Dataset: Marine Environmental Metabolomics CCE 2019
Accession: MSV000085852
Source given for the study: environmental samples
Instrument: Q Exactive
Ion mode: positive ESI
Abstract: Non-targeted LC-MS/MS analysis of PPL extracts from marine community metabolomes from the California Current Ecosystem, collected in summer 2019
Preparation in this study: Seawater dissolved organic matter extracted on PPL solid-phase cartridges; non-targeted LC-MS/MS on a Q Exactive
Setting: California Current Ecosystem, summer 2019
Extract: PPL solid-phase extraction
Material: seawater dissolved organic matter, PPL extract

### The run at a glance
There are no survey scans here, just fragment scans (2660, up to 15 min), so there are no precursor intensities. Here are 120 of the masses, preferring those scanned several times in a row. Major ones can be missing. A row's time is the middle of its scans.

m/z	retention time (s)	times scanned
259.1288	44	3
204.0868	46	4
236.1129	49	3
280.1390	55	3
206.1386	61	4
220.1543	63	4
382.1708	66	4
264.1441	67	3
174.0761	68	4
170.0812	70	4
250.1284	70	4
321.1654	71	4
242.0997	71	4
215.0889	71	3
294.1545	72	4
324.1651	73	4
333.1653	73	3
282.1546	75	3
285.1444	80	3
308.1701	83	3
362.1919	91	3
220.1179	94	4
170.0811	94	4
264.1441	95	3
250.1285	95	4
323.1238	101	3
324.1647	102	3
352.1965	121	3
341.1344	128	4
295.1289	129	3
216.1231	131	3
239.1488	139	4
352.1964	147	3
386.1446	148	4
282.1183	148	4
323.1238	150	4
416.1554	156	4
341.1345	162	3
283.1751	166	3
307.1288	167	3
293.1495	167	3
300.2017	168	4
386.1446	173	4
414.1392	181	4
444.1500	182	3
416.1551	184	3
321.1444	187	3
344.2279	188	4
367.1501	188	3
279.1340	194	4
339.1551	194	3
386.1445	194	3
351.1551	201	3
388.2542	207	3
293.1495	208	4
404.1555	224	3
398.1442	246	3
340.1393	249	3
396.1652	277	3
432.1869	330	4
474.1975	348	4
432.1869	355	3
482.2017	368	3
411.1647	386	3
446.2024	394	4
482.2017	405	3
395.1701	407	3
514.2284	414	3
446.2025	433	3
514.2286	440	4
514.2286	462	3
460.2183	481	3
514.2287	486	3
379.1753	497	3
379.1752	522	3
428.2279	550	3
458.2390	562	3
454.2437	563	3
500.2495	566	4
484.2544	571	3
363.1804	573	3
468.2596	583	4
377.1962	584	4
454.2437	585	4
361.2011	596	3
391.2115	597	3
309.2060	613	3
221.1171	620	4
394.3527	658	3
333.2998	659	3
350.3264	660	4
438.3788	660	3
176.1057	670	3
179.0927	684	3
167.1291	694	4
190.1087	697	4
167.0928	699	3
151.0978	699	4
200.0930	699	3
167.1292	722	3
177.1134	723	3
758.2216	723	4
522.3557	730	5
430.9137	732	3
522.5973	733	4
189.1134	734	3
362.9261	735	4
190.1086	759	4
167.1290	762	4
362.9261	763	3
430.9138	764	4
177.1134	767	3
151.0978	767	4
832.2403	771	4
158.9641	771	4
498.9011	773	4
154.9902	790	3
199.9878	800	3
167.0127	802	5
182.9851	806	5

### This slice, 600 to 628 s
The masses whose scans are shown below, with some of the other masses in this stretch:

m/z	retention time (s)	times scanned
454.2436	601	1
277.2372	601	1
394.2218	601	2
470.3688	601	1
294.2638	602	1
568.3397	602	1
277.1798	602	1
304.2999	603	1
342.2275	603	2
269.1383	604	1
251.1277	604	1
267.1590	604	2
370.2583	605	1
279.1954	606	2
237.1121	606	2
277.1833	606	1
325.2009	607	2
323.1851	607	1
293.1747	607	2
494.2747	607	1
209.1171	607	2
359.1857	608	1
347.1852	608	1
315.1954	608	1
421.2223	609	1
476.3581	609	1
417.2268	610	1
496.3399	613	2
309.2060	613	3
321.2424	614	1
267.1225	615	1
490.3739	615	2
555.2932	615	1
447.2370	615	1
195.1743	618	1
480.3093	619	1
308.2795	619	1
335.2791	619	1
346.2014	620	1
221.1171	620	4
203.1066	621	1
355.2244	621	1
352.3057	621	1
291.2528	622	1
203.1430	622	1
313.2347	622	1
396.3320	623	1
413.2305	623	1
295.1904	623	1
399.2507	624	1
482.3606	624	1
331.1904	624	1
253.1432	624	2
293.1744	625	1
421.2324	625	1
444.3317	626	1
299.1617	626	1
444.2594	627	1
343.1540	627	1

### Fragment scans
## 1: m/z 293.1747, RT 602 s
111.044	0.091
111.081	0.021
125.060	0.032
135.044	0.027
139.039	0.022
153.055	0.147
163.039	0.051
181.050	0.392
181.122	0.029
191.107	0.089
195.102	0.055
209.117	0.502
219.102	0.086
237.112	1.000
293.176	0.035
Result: Ion C17H25O4+, likely [M+H]+ of C17H24O4; structure open. Estimated probability 0.84.
Fragment ions: 111.044 C6H7O2+; 153.055 C8H9O3+; 163.039 C9H7O3+; 181.050 C9H9O4+; 191.107 C12H15O2+; 195.102 C11H15O3+; 209.117 C12H17O3+; 219.102 C13H15O3+; 237.112 C13H17O4+; 293.176 C17H25O4+ precursor

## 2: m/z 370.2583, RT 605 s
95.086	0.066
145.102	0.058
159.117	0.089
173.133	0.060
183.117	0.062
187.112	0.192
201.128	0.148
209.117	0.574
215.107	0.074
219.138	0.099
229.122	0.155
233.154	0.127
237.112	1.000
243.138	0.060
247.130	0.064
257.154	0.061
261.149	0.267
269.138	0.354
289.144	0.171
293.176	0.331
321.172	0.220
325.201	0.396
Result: Ion C20H36NO5+, likely [M+NH4]+ of C20H32O5; structure open. Estimated probability 0.72.
Fragment ions: 95.086 C7H11+; 145.102 C11H13+; 159.117 C12H15+; 173.133 C13H17+; 183.117 C14H15+; 187.112 C13H15O+; 201.128 C14H17O+; 209.117 C12H17O3+; 257.154 C17H21O2+; 269.138 C14H21O5+; 293.176 C17H25O4+; 325.201 C18H29O5+

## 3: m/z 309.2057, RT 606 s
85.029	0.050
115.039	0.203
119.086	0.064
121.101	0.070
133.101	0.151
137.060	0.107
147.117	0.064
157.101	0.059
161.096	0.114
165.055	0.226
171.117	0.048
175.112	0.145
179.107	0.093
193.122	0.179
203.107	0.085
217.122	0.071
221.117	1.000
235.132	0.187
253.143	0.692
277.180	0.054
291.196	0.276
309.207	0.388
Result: Ion C18H29O4+, likely [M+H]+ of C18H28O4; structure open. Estimated probability 0.71.
Fragment ions: 85.029 C4H5O2+; 115.039 C5H7O3+; 119.086 C9H11+; 121.101 C9H13+; 133.101 C10H13+; 137.060 C8H9O2+; 147.117 C11H15+; 157.101 C12H13+; 161.096 C11H13O+; 165.055 C9H9O3+; 175.112 C12H15O+; 179.107 C11H15O2+; 193.122 C12H17O2+; 221.117 C13H17O3+; 253.143 C14H21O4+; 277.180 C17H25O3+; 291.196 C18H27O3+; 309.207 C18H29O4+ precursor

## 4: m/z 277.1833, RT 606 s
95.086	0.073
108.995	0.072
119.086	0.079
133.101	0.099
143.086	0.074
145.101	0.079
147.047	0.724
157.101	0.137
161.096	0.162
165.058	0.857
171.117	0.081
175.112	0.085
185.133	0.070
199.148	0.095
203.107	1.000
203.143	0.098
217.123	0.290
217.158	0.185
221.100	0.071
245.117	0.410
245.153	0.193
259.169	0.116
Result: Formula: undetermined. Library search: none.

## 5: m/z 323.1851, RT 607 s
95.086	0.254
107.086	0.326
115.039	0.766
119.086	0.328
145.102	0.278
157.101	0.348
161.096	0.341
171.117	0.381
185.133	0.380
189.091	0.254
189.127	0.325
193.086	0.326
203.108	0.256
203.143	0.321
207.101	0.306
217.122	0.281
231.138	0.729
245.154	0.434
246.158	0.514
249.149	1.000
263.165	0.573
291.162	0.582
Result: Losses from the precursor: C2H4O2 to 263.165. Fragments with one fitting formula: 171.117 C13H15+, 157.101 C12H13+, 145.102 C11H13+, 119.086 C9H11+, 115.039 C5H7O3+, 107.086 C8H11+, 95.086 C7H11+. Formula: undetermined. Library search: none.

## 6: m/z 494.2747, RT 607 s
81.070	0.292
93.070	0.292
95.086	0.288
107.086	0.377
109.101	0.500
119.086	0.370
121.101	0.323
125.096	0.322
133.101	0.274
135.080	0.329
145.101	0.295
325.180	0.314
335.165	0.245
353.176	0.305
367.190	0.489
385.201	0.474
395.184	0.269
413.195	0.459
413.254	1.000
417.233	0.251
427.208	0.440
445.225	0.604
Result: Ion C26H40NO8+, likely [M+NH4]+ of C26H36O8; structure open. Estimated probability 0.98.
Fragment ions: 81.070 C6H9+; 93.070 C7H9+; 95.086 C7H11+; 107.086 C8H11+; 109.101 C8H13+; 119.086 C9H11+; 121.101 C9H13+; 125.096 C8H13O+; 133.101 C10H13+; 135.080 C9H11O+; 145.101 C11H13+; 385.201 C23H29O5+; 413.254 C22H37O7+; 445.225 C25H33O7+

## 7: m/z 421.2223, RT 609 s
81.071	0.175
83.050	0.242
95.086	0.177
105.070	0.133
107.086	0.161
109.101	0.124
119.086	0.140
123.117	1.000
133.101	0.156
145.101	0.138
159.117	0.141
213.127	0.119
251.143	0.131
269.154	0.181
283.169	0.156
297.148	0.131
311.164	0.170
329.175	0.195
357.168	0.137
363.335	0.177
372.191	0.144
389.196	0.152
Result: Ion C23H33O7+, likely [M+H]+ of C23H32O7; structure open. Estimated probability 0.81.
Fragment ions: 81.071 C6H9+; 83.050 C5H7O+; 95.086 C7H11+; 105.070 C8H9+; 107.086 C8H11+; 109.101 C8H13+; 119.086 C9H11+; 123.117 C9H15+; 133.101 C10H13+; 145.101 C11H13+; 159.117 C12H15+; 213.127 C15H17O+; 269.154 C18H21O2+; 283.169 C19H23O2+; 329.175 C20H25O4+; 389.196 C22H29O6+

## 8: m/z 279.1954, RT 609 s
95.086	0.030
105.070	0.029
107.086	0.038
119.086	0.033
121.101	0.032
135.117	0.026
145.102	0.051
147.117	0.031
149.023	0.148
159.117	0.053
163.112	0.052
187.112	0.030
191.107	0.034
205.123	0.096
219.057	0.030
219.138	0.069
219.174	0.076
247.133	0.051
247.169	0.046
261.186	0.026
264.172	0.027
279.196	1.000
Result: The ion is C17H27O3+. Estimated probability 1.00.
Fragment ions: 95.086 C7H11+; 105.070 C8H9+; 107.086 C8H11+; 119.086 C9H11+; 121.101 C9H13+; 135.117 C10H15+; 145.102 C11H13+; 147.117 C11H15+; 159.117 C12H15+; 163.112 C11H15O+; 191.107 C12H15O2+; 205.123 C13H17O2+; 219.138 C14H19O2+; 219.174 C15H23O+; 247.169 C16H23O2+; 261.186 C17H25O2+; 279.196 C17H27O3+ precursor

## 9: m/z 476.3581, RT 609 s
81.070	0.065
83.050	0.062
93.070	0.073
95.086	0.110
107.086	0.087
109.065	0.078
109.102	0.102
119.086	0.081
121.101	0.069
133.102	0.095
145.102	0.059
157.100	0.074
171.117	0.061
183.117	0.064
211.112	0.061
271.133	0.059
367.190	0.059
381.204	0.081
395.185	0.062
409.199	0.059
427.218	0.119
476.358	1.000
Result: Tentative composition C25H50NO7+. This scan alone may not settle the call. Estimated probability 0.69.
Fragment ions: 81.070 C6H9+; 83.050 C5H7O+; 93.070 C7H9+; 95.086 C7H11+; 107.086 C8H11+; 109.065 C7H9O+; 109.102 C8H13+; 119.086 C9H11+; 121.101 C9H13+; 133.102 C10H13+; 145.102 C11H13+; 171.117 C13H15+; 183.117 C14H15+; 211.112 C15H15O+; 476.358 C25H50NO7+ precursor
Structure candidates for C25H49NO7 [M+H]+, most likely first: CCCCCCCCCCCCCCC(=O)OCC(O)COC(OCC[N+](C)(C)C)C(=O)[O-] 0.17; other 0.83

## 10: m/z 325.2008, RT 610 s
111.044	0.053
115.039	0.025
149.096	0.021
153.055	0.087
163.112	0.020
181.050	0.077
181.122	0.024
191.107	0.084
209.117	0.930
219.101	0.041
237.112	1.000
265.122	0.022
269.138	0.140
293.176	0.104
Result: Ion C18H29O5+, likely [M+H]+ of C18H28O5; structure open. Estimated probability 0.84.
Fragment ions: 111.044 C6H7O2+; 153.055 C8H9O3+; 181.050 C9H9O4+; 191.107 C12H15O2+; 209.117 C12H17O3+; 237.112 C13H17O4+; 269.138 C14H21O5+; 293.176 C17H25O4+

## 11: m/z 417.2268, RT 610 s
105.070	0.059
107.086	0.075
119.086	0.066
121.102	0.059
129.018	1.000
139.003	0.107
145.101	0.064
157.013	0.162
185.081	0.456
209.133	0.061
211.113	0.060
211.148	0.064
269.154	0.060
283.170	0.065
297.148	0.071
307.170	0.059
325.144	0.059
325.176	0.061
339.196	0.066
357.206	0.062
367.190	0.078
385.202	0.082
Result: The ion is C24H33O6+. Estimated probability 0.99.
Fragment ions: 105.070 C8H9+; 107.086 C8H11+; 119.086 C9H11+; 121.102 C9H13+; 129.018 C5H5O4+; 145.101 C11H13+; 157.013 C6H5O5+; 185.081 C9H13O4+; 209.133 C16H17+; 211.113 C15H15O+; 211.148 C16H19+; 269.154 C18H21O2+; 283.170 C19H23O2+; 297.148 C19H21O3+; 307.170 C21H23O2+; 339.196 C22H27O3+; 385.202 C23H29O5+

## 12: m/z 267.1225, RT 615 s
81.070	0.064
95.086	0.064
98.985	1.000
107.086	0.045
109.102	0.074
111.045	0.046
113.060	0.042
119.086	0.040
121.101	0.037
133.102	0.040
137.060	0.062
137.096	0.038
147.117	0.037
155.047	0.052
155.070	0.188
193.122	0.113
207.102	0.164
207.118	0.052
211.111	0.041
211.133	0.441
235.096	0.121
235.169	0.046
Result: Tentative composition C14H19O5+.

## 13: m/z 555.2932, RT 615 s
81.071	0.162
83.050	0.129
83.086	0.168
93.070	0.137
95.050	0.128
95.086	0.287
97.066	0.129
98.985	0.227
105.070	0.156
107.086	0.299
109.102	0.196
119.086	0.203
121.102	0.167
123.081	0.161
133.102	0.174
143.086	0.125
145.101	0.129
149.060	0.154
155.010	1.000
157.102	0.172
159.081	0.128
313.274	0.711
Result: Tentative composition C30H44NaO8+. Estimated probability 0.55.
Fragment ions: 81.071 C6H9+; 83.050 C5H7O+; 83.086 C6H11+; 93.070 C7H9+; 95.050 C6H7O+; 95.086 C7H11+; 97.066 C6H9O+; 105.070 C8H9+; 107.086 C8H11+; 109.102 C8H13+; 119.086 C9H11+; 121.102 C9H13+; 123.081 C8H11O+; 133.102 C10H13+; 143.086 C11H11+; 145.101 C11H13+; 149.060 C9H9O2+; 157.102 C12H13+; 159.081 C11H11O+; 313.274 C19H37O3+

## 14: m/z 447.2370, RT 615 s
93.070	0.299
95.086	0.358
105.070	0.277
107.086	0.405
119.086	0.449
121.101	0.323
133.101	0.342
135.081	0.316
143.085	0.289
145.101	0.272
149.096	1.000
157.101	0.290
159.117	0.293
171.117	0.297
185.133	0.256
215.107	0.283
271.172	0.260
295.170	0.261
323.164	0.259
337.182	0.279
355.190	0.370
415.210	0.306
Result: Tentative composition C25H35O7+. Estimated probability 0.86.
Fragment ions: 93.070 C7H9+; 95.086 C7H11+; 105.070 C8H9+; 107.086 C8H11+; 119.086 C9H11+; 121.101 C9H13+; 133.101 C10H13+; 135.081 C9H11O+; 143.085 C11H11+; 145.101 C11H13+; 149.096 C10H13O+; 157.101 C12H13+; 159.117 C12H15+; 171.117 C13H15+; 185.133 C14H17+; 215.107 C14H15O2+; 295.170 C20H23O2+; 355.190 C22H27O4+

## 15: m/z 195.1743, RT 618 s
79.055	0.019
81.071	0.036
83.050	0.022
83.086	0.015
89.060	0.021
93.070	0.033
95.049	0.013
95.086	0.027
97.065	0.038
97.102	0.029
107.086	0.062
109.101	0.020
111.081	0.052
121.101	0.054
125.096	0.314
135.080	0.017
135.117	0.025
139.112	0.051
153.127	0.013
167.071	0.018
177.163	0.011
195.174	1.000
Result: Ion C13H23O+, likely [M+H]+ of C13H22O; structure open. Estimated probability 0.96.
Fragment ions: 79.055 C6H7+; 81.071 C6H9+; 83.050 C5H7O+; 83.086 C6H11+; 93.070 C7H9+; 95.049 C6H7O+; 95.086 C7H11+; 97.065 C6H9O+; 97.102 C7H13+; 107.086 C8H11+; 109.101 C8H13+; 111.081 C7H11O+; 121.101 C9H13+; 125.096 C8H13O+; 135.117 C10H15+; 139.112 C9H15O+; 153.127 C10H17O+; 195.174 C13H23O+ precursor

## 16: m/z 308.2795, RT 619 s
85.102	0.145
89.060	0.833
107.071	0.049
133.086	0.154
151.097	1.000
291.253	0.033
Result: Tentatively 2-[2-(2-decoxyethoxy)ethoxy]ethanol, CCCCCCCCCCOCCOCCOCCO or a related isomer (C16H34O4, [M+NH4]+). Estimated probability 0.56. Class: Organooxygen compounds.
Fragment ions: 85.102 C6H13+; 107.071 C4H11O3+; 151.097 C6H15O4+

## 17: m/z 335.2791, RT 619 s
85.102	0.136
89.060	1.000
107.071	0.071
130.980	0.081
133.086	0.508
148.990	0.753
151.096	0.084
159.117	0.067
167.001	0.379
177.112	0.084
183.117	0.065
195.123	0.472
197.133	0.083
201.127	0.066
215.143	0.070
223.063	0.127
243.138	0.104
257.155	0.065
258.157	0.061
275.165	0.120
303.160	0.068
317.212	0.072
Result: Ion C18H39O5+, likely [M+H]+ of C18H38O5; structure open. Estimated probability 0.91. Class: Organooxygen compounds. This scan alone may not settle the call.
Fragment ions: 85.102 C6H13+; 107.071 C4H11O3+; 151.096 C6H15O4+; 159.117 C12H15+; 195.123 C8H19O5+
Structure candidates for C18H38O5 [M+H]+, most likely first: 2-[2-[2-(2-decoxyethoxy)ethoxy]ethoxy]ethanol, CCCCCCCCCCOCCOCCOCCOCCO 0.13; other 0.87

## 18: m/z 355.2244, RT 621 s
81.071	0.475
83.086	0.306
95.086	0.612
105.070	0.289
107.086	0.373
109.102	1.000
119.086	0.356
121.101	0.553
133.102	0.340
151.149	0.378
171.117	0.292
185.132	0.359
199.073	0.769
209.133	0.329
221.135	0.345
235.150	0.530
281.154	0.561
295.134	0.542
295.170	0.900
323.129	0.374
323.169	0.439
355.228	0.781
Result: Fragments with one fitting formula: 171.117 C13H15+, 151.149 C11H19+, 133.102 C10H13+, 121.101 C9H13+, 119.086 C9H11+, 109.102 C8H13+, 107.086 C8H11+, 105.070 C8H9+, 95.086 C7H11+, 83.086 C6H11+, 81.071 C6H9+. Formula: undetermined. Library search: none.

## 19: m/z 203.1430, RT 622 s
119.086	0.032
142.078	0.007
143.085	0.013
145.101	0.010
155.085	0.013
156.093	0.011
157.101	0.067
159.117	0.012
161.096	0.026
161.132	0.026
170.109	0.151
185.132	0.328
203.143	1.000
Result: Ion C14H19O+, likely [M+H]+ of C14H18O; structure open. Estimated probability 0.72.
Fragment ions: 119.086 C9H11+; 157.101 C12H13+; 161.096 C11H13O+; 161.132 C12H17+; 170.109 C13H14+•; 185.132 C14H17+; 203.143 C14H19O+ precursor

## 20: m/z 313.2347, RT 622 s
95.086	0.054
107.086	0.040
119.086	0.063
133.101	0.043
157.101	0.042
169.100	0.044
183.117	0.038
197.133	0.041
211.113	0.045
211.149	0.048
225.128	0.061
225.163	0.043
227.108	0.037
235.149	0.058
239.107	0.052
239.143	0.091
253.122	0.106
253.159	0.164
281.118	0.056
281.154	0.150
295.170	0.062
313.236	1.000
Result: Appears at about the same time as scan 16, and together they fit one molecule, C16H34O4, as [M+NH4]+ there and [M+Na]+ here. That would make the ion C16H34NaO4+.

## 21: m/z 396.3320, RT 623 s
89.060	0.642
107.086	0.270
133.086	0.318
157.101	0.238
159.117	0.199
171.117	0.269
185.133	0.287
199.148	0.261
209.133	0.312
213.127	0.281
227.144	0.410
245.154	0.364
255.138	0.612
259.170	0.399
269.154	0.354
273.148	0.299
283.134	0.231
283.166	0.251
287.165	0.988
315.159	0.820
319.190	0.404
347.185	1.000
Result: Ion C20H46NO6+, likely [M+NH4]+ of C20H42O6; structure open. Much of the strong signal is not assigned to this ion.

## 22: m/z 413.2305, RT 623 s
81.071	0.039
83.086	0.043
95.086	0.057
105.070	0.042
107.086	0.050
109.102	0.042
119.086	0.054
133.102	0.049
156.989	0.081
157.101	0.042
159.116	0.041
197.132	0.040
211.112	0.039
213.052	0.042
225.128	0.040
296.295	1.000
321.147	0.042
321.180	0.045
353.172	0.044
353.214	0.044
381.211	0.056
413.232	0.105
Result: Fragments with one fitting formula: 119.086 C9H11+, 95.086 C7H11+. Formula: undetermined. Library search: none.

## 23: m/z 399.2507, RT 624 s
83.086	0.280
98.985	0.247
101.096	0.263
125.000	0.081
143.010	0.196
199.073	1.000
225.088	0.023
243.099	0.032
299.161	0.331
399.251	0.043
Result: [M+H]+ of C18H39O7P, probably Tri(butoxyethyl)phosphate, CCCCOCCOP(=O)(OCCOCCCC)OCCOCCCC. Estimated probability 0.90. Class: Organic phosphoric acids and derivatives.
Fragment ions: 83.086 C6H11+; 98.985 H4O4P+; 101.096 C6H13O+ (*CCOCCCC); 125.000 C2H6O4P+; 143.010 C2H8O5P+; 199.073 C6H16O5P+; 399.251 C18H40O7P+ precursor
Structure candidates for C18H39O7P [M+H]+, most likely first: Tri(butoxyethyl)phosphate, CCCCOCCOP(=O)(OCCOCCCC)OCCOCCCC 0.90; other 0.10

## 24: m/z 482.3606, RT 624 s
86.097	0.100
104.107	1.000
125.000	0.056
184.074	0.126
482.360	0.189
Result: Likely the lipid LPC O-16:0 (C24H52NO6P, [M+H]+). Estimated probability 0.84.
Fragment ions: 86.097 C5H12N+; 104.107 C5H14NO+; 125.000 C2H6O4P+; 184.074 C5H15NO4P+; 482.360 C24H53NO6P+ precursor

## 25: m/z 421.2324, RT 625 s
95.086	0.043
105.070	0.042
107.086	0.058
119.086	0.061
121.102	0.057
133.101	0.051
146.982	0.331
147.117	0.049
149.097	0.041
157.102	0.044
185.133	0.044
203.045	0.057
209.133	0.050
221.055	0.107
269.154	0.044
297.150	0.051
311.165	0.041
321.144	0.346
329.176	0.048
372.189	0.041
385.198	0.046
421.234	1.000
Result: Appears at about the same time as scan 23, and together they fit one molecule, C18H39O7P, as [M+H]+ there and [M+Na]+ here. [M+Na]+ of C18H39O7P, probably Tri(butoxyethyl)phosphate, CCCCOCCOP(=O)(OCCOCCCC)OCCOCCCC. Estimated probability 0.78. Class: Organic phosphoric acids and derivatives.
Fragment ions: 95.086 C7H11+; 105.070 C8H9+; 107.086 C8H11+; 119.086 C9H11+; 121.102 C9H13+; 133.101 C10H13+; 146.982 C2H5NaO4P+; 147.117 C11H15+; 149.097 C10H13O+; 157.102 C12H13+; 185.133 C14H17+; 203.045 C6H13NaO4P+; 209.133 C16H17+; 221.055 C6H15NaO5P+; 321.144 C12H27NaO6P+; 421.234 C18H39NaO7P+ precursor
Structure candidates for C18H39O7P [M+Na]+, most likely first: Tri(butoxyethyl)phosphate, CCCCOCCOP(=O)(OCCOCCCC)OCCOCCCC 0.81; tris[2-(2-methylpropoxy)ethyl] phosphate, CC(C)COCCOP(=O)(OCCOCC(C)C)OCCOCC(C)C 0.08; other 0.11

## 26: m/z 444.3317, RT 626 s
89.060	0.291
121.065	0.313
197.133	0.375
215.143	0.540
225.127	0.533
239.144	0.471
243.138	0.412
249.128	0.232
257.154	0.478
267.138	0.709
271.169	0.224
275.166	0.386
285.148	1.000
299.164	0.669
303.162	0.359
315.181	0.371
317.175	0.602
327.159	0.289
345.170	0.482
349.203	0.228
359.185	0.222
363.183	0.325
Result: The ion is C24H46NO6+. This scan alone may not settle the call. Much of the strong signal is not assigned to this ion.

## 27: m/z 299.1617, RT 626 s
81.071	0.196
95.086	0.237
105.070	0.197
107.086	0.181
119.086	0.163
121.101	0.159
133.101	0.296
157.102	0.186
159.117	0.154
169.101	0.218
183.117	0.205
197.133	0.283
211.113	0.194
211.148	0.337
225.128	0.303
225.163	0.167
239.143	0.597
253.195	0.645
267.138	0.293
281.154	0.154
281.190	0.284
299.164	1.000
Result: Tentative composition C19H23O3+. Estimated probability 0.72.
Fragment ions: 81.071 C6H9+; 95.086 C7H11+; 105.070 C8H9+; 107.086 C8H11+; 119.086 C9H11+; 121.101 C9H13+; 133.101 C10H13+; 157.102 C12H13+; 159.117 C12H15+; 169.101 C13H13+; 183.117 C14H15+; 197.133 C15H17+; 211.113 C15H15O+; 211.148 C16H19+; 225.128 C16H17O+; 239.143 C17H19O+; 267.138 C18H19O2+; 281.154 C19H21O2+; 299.164 C19H23O3+ precursor

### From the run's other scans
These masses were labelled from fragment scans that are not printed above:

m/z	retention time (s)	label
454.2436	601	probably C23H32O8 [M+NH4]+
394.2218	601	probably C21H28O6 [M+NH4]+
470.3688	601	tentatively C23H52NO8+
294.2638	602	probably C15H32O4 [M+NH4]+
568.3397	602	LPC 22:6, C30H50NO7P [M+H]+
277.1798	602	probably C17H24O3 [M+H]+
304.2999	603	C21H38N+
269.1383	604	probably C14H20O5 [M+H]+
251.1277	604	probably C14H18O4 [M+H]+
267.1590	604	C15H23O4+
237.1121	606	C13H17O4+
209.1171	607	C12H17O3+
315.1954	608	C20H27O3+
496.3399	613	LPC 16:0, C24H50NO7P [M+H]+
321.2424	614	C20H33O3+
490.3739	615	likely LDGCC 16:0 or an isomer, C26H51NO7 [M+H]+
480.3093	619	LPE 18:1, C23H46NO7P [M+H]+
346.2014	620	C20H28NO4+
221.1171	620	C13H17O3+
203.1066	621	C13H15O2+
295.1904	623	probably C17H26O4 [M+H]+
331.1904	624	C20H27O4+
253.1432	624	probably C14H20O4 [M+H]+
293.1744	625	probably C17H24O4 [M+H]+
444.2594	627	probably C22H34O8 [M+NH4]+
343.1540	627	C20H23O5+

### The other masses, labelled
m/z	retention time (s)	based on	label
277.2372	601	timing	probably [M+H]+ of the molecule that gives 294.2638 (C15H32O4)
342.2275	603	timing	probably [M+NH4]+ of the molecule that gives 325.2009 (C18H28O5)
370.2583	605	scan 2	probably C20H32O5 [M+NH4]+
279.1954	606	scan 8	C17H27O3+
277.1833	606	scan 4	not assigned
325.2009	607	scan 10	probably C18H28O5 [M+H]+
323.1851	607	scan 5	not assigned
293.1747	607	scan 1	probably C17H24O4 [M+H]+
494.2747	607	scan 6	probably C26H36O8 [M+NH4]+
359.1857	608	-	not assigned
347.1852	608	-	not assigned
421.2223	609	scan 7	probably C23H32O7 [M+H]+
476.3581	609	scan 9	tentatively C25H50NO7+
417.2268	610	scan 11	C24H33O6+
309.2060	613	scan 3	probably C18H28O4 [M+H]+
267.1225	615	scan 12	tentatively C14H19O5+
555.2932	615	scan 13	tentatively C30H44NaO8+
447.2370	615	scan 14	tentatively C25H35O7+
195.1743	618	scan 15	probably C13H22O [M+H]+
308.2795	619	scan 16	tentatively 2-[2-(2-decoxyethoxy)ethoxy]ethanol or an isomer, C16H34O4 [M+NH4]+, usually a lab contaminant
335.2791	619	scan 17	probably C18H38O5 [M+H]+
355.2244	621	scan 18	not assigned
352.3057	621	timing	probably [M+NH4]+ of the molecule that gives 335.2791 (C18H38O5)
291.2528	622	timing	probably [M+H]+ of the molecule that gives 308.2795 (tentatively 2-[2-(2-decoxyethoxy)ethoxy]ethanol or an isomer), usually a lab contaminant
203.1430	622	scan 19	probably C14H18O [M+H]+
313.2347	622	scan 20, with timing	probably [M+Na]+ of the molecule that gives 308.2795 (tentatively 2-[2-(2-decoxyethoxy)ethoxy]ethanol or an isomer), usually a lab contaminant
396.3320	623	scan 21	probably C20H42O6 [M+NH4]+ (the spectrum may be mixed)
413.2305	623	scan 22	not assigned
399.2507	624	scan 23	likely Tri(butoxyethyl)phosphate, C18H39O7P [M+H]+, usually a lab contaminant
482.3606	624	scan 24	likely LPC O-16:0, C24H52NO6P [M+H]+
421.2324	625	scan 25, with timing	probably [M+Na]+ of the molecule that gives 399.2507 (likely Tri(butoxyethyl)phosphate), usually a lab contaminant
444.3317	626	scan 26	probably C24H46NO6+ (the spectrum may be mixed)
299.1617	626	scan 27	tentatively C19H23O3+

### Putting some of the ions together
- At 602 s, 2 masses probably come from one molecule, C15H32O4: 294.2638 [M+NH4]+ and 277.2372 [M+H]+.
- At 607 s, 2 masses probably come from one molecule, C18H28O5: 325.2009 [M+H]+ and 342.2275 [M+NH4]+.
- At 619 s, 3 masses probably come from one molecule, tentatively 2-[2-(2-decoxyethoxy)ethoxy]ethanol or an isomer (C16H34O4), usually a lab contaminant: 308.2795 [M+NH4]+, 291.2528 [M+H]+ and 313.2347 [M+Na]+.
- At 619 s, 2 masses probably come from one molecule, C18H38O5: 335.2791 [M+H]+ and 352.3057 [M+NH4]+.
- At 624 s, 2 masses probably come from one molecule, likely Tri(butoxyethyl)phosphate (C18H39O7P), usually a lab contaminant: 399.2507 [M+H]+ and 421.2324 [M+Na]+.